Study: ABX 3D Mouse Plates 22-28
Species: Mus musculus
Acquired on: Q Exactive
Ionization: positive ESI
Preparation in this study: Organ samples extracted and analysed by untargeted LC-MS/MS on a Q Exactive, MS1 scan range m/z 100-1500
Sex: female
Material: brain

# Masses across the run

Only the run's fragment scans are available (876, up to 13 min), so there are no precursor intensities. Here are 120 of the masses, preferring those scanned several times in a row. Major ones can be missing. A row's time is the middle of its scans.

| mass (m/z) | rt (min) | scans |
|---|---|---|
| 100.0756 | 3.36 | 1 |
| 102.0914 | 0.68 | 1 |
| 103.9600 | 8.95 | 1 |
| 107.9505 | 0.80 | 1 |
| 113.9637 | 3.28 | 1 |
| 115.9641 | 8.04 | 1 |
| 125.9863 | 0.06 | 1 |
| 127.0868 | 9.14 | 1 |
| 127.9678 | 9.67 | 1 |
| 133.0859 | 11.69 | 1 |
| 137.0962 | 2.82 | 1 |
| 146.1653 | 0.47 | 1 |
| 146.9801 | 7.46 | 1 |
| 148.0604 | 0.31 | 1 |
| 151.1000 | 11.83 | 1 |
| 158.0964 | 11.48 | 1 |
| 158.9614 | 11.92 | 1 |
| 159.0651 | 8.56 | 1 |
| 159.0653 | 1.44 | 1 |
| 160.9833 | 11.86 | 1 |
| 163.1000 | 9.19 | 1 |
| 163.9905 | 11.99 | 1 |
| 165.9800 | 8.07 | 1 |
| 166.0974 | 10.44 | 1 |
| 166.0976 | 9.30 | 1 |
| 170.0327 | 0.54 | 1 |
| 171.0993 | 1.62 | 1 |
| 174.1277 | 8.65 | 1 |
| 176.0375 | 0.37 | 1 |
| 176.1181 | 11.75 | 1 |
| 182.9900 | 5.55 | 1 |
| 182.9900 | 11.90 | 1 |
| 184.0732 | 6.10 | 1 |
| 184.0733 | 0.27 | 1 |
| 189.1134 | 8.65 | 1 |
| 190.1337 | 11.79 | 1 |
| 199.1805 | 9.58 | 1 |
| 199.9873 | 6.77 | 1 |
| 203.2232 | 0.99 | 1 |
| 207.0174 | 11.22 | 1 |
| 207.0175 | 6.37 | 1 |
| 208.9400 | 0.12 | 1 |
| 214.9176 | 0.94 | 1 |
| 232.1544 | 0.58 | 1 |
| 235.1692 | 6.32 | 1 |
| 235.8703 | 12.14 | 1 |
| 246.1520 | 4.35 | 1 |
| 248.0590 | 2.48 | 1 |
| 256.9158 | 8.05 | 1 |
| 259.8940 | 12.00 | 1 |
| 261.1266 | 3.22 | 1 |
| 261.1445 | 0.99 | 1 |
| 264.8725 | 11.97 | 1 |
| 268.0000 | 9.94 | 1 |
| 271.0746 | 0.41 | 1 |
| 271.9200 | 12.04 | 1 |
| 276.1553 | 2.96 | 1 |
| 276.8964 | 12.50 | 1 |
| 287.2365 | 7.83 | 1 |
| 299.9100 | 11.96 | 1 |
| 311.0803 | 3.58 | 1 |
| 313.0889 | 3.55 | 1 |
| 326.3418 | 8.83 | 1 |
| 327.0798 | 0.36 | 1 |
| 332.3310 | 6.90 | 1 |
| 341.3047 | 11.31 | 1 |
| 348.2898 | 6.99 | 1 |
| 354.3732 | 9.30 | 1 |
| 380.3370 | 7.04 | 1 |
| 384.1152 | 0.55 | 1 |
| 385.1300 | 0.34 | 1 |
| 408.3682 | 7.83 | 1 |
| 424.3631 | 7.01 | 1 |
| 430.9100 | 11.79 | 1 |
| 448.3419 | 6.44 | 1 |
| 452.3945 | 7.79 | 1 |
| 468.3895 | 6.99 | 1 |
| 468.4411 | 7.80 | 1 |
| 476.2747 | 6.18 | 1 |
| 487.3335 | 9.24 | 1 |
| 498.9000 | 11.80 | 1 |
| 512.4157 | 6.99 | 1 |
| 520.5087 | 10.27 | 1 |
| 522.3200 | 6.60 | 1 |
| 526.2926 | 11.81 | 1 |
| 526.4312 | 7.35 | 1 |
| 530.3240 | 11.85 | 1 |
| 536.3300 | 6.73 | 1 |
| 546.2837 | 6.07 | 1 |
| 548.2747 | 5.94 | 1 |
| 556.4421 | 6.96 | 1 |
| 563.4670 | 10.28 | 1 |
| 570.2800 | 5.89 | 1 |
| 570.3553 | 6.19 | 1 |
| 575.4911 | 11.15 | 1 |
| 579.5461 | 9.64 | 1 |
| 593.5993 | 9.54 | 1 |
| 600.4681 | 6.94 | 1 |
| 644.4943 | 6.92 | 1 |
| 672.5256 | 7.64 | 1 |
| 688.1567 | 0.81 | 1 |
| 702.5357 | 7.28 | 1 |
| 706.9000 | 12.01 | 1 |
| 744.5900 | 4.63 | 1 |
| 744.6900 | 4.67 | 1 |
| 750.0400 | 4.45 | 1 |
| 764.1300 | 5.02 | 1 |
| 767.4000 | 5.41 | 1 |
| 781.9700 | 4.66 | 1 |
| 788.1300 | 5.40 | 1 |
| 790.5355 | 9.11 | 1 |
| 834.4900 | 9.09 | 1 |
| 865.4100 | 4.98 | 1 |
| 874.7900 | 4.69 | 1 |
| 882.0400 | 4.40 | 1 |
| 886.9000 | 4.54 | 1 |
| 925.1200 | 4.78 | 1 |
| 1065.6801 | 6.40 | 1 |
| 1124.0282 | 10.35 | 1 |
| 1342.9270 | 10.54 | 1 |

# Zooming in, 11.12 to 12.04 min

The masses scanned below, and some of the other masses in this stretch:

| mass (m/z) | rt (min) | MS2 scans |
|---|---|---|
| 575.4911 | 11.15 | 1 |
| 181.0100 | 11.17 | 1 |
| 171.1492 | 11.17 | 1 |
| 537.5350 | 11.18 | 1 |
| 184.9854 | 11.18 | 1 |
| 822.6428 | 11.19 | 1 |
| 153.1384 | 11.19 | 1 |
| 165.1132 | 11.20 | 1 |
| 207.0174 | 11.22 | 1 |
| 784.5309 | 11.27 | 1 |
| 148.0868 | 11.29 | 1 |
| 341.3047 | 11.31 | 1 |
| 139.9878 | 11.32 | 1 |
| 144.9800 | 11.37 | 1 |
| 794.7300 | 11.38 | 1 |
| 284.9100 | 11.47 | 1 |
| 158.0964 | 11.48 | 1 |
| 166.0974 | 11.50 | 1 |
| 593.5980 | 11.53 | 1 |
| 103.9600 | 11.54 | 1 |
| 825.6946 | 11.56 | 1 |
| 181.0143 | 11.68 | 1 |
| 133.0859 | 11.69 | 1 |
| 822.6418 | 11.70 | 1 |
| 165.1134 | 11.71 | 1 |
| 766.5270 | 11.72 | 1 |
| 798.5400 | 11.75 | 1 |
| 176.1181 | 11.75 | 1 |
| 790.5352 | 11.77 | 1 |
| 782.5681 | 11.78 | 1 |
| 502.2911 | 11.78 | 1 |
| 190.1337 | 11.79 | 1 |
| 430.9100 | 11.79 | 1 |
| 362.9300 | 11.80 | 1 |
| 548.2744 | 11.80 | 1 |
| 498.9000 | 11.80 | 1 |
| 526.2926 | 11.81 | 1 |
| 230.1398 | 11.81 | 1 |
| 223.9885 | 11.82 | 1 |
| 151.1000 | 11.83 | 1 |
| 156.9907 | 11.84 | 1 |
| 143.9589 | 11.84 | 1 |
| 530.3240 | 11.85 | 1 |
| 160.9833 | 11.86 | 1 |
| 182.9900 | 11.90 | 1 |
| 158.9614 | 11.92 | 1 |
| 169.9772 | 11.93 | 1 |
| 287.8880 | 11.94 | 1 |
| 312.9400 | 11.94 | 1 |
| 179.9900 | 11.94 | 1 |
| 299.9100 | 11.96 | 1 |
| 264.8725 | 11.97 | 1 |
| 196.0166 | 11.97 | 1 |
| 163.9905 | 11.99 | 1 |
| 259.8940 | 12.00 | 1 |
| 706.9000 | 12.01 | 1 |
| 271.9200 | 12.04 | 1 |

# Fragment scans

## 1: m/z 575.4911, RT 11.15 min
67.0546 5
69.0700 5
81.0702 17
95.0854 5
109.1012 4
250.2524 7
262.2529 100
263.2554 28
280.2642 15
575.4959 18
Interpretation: [M+K]+ of C34H68N2O2; a weak lead is N-[2-(hexadecanoylamino)ethyl]hexadecanamide, CCCCCCCCCCCCCCCC(=O)NCCNC(=O)CCCCCCCCCCCCCCC or something close to it. This ion alone may not settle the call.
Fragment ions:
- 67.0546 C5H7+
- 69.0700 C5H9+
- 81.0702 C6H9+
- 95.0854 C7H11+
- 109.1012 C8H13+
- 250.2524 C17H32N+
- 262.2529 C18H32N+
- 280.2642 C18H34NO+
- 575.4959 C34H68KN2O2+ precursor

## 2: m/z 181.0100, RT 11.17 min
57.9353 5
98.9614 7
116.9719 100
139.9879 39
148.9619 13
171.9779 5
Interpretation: Likely inorganic or metal-containing ion.

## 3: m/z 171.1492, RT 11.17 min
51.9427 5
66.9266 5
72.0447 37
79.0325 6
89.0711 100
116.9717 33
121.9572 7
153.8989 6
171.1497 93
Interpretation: Tentatively 3-Cyclohexyl-1,1-dimethylurea, CN(C)C(=O)NC1CCCCC1 (C9H18N2O, [M+H]+).
Structure candidates for C9H18N2O [M+H]+, most likely first:
- 3-Cyclohexyl-1,1-dimethylurea, CN(C)C(=O)NC1CCCCC1: 56%
- other: 44%
Fragment ions:
- 72.0447 C3H6NO+ (C6H13N lost)
- 89.0711 C3H9N2O+ (C6H10 lost)
- 171.1497 C9H19N2O+ precursor

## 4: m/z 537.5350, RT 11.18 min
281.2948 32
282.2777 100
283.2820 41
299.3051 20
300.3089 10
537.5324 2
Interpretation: Ion formula C34H69N2O2+; adduct and structure open. This scan alone may not settle the call.

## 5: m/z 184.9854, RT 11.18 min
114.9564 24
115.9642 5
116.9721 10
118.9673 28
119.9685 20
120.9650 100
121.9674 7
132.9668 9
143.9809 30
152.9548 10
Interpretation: Likely inorganic or metal-containing ion.

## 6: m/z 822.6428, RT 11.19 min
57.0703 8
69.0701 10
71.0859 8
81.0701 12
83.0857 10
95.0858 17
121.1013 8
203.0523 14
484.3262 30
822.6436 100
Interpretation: C46H89NNaO9+; most likely C46H89NO9 as [M+Na]+. No structure assigned. This scan alone may not settle the call.
Fragment ions:
- 57.0703 C4H9+
- 69.0701 C5H9+
- 71.0859 C5H11+
- 81.0701 C6H9+
- 83.0857 C6H11+
- 95.0858 C7H11+
- 121.1013 C9H13+
- 203.0523 C6H12NaO6+
- 822.6436 C46H89NNaO9+ precursor

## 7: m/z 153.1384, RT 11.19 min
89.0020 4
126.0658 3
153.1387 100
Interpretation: Tentative composition C9H17N2+. This scan alone may not settle the call.

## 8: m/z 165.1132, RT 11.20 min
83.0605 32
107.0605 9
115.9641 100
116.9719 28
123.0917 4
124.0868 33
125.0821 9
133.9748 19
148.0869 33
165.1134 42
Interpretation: Tentative composition C8H13N4+. Some main peaks are unassigned, so the spectrum may be mixed.

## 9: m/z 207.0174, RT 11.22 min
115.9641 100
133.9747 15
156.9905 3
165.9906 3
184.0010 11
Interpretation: Likely inorganic or metal-containing ion.

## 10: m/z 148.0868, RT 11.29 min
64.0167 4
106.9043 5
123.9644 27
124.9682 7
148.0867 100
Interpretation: Ion formula C8H10N3+; adduct and structure open. This scan alone may not settle the call.

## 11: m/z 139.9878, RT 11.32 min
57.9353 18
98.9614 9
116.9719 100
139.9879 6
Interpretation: Likely inorganic or metal-containing ion.

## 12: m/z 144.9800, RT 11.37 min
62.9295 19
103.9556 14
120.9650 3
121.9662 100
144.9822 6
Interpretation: Likely inorganic or metal-containing ion. This scan alone may not settle the call.

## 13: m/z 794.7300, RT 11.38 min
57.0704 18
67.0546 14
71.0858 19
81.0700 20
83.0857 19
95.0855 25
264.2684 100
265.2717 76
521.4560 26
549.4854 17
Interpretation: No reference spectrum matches. No confident formula. Fragments with one fitting formula: 95.0855 C7H11+, 83.0857 C6H11+, 81.0700 C6H9+, 71.0858 C5H11+, 67.0546 C5H7+, 57.0704 C4H9+.

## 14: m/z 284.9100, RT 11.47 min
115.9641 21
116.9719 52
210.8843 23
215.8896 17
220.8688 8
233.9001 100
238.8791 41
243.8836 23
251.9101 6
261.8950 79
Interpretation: Likely inorganic or metal-containing ion.

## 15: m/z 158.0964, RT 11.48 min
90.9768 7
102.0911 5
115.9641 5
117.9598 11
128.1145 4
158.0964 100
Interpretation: Likely inorganic or metal-containing ion. This scan alone may not settle the call.

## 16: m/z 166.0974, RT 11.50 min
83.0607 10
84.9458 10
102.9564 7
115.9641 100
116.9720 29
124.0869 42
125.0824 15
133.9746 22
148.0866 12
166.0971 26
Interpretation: Ion formula C8H12N3O+; adduct and structure open. This scan alone may not settle the call. Some main peaks are unassigned, so the spectrum may be mixed.

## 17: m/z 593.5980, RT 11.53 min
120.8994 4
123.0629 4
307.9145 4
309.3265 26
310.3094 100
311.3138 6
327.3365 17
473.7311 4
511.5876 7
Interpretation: Ion formula C38H77N2O2+; adduct and structure open.

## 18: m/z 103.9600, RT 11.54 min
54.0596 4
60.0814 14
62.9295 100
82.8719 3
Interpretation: Likely inorganic or metal-containing ion. This scan alone may not settle the call.

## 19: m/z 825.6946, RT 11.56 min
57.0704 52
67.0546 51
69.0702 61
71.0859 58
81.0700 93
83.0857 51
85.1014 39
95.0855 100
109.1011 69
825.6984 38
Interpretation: C51H94NaO6+; most likely C51H94O6 as [M+Na]+. No structure assigned.
Fragment ions:
- 57.0704 C4H9+
- 67.0546 C5H7+
- 69.0702 C5H9+
- 71.0859 C5H11+
- 81.0700 C6H9+
- 83.0857 C6H11+
- 85.1014 C6H13+
- 95.0855 C7H11+
- 109.1011 C8H13+
- 825.6984 C51H94NaO6+ precursor

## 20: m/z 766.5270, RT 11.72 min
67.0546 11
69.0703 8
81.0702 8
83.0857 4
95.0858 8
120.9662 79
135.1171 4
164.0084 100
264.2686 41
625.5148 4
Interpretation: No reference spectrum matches. No confident formula. Fragments with one fitting formula: 95.0858 C7H11+, 81.0702 C6H9+, 69.0703 C5H9+, 67.0546 C5H7+.

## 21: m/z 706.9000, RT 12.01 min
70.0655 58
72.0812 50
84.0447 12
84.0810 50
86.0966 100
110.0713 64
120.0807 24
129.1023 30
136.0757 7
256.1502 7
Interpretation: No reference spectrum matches. No confident formula. Fragments with one fitting formula: 136.0757 C8H10NO+, 129.1023 C6H13N2O+, 120.0807 C8H10N+, 110.0713 C5H8N3+, 86.0966 C5H12N+, 84.0810 C5H10N+, 84.0447 C4H6NO+, 72.0812 C4H10N+, 70.0655 C4H8N+. Possible markers: 120.0807 (phenylalanine immonium), 110.0713 (histidine immonium), 86.0966 (leucine or isoleucine immonium).

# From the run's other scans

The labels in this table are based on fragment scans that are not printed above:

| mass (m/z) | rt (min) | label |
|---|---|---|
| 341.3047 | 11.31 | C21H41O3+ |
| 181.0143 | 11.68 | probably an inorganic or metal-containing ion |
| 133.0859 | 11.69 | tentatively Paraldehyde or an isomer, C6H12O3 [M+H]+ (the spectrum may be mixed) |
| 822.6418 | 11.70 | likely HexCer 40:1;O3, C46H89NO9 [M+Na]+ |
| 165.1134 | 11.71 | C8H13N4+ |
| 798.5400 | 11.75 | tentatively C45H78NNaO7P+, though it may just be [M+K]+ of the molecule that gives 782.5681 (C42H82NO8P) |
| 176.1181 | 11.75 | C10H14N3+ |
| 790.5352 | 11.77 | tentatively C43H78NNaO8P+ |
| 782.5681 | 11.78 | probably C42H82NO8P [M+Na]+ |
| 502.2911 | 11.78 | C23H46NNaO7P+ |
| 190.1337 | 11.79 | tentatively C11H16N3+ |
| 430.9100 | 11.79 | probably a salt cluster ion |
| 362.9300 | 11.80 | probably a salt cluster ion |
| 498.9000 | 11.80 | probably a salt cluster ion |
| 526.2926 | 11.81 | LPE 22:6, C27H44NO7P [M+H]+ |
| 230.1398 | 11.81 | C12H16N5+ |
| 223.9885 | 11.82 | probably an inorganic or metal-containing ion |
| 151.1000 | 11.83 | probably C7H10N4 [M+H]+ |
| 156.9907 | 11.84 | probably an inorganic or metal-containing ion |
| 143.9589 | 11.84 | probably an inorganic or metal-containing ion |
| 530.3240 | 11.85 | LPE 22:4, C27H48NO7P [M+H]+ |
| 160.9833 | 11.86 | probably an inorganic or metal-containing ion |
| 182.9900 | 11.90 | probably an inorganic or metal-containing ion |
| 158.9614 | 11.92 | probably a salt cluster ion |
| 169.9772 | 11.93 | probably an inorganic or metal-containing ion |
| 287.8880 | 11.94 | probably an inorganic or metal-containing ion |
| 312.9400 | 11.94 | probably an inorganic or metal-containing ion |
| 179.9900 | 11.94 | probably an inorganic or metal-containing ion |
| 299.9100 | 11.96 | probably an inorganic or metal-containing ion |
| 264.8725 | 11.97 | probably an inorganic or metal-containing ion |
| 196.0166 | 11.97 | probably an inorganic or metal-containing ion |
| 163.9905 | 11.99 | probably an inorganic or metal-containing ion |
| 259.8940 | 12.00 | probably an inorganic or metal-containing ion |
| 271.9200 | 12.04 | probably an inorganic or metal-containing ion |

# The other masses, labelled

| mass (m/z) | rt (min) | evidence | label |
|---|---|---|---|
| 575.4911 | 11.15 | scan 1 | tentatively N-[2-(hexadecanoylamino)ethyl]hexadecanamide or an isomer, C34H68N2O2 [M+K]+, usually a lab contaminant |
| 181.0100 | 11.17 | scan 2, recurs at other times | probably an inorganic or metal-containing ion (perhaps background, or a peak's tail) |
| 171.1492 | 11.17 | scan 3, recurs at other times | tentatively 3-Cyclohexyl-1,1-dimethylurea, C9H18N2O [M+H]+ (perhaps background, or a peak's tail) |
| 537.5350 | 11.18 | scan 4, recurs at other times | probably C34H69N2O2+ (perhaps background, or a peak's tail) |
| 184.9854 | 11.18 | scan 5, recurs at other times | probably an inorganic or metal-containing ion (perhaps background, or a peak's tail) |
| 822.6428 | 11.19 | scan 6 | probably C46H89NO9 [M+Na]+ |
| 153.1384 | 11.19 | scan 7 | tentatively C9H17N2+ |
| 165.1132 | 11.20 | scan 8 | tentatively C8H13N4+ (the spectrum may be mixed) |
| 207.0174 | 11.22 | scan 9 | probably an inorganic or metal-containing ion |
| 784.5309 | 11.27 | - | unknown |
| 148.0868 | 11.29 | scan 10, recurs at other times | probably C8H10N3+ (perhaps background, or a peak's tail) |
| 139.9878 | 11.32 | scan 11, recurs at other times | probably an inorganic or metal-containing ion (perhaps background, or a peak's tail) |
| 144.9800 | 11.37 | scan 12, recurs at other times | probably an inorganic or metal-containing ion (perhaps background, or a peak's tail) |
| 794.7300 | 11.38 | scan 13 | unknown |
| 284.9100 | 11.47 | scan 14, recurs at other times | probably an inorganic or metal-containing ion (perhaps background, or a peak's tail) |
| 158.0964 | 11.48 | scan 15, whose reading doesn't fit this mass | unknown |
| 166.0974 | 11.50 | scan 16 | probably C8H12N3O+ (the spectrum may be mixed) |
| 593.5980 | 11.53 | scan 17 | probably C38H77N2O2+ |
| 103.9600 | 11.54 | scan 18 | probably an inorganic or metal-containing ion |
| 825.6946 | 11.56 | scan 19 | probably C51H94O6 [M+Na]+ |
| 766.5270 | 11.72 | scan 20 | unknown |
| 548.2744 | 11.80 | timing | probably [M+Na]+ of the molecule that gives 526.2926 (LPE 22:6) |
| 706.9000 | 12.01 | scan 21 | unknown |

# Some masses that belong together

- At 11.81 min, 2 masses probably come from one molecule, LPE 22:6 (C27H44NO7P): 526.2926 [M+H]+ and 548.2744 [M+Na]+.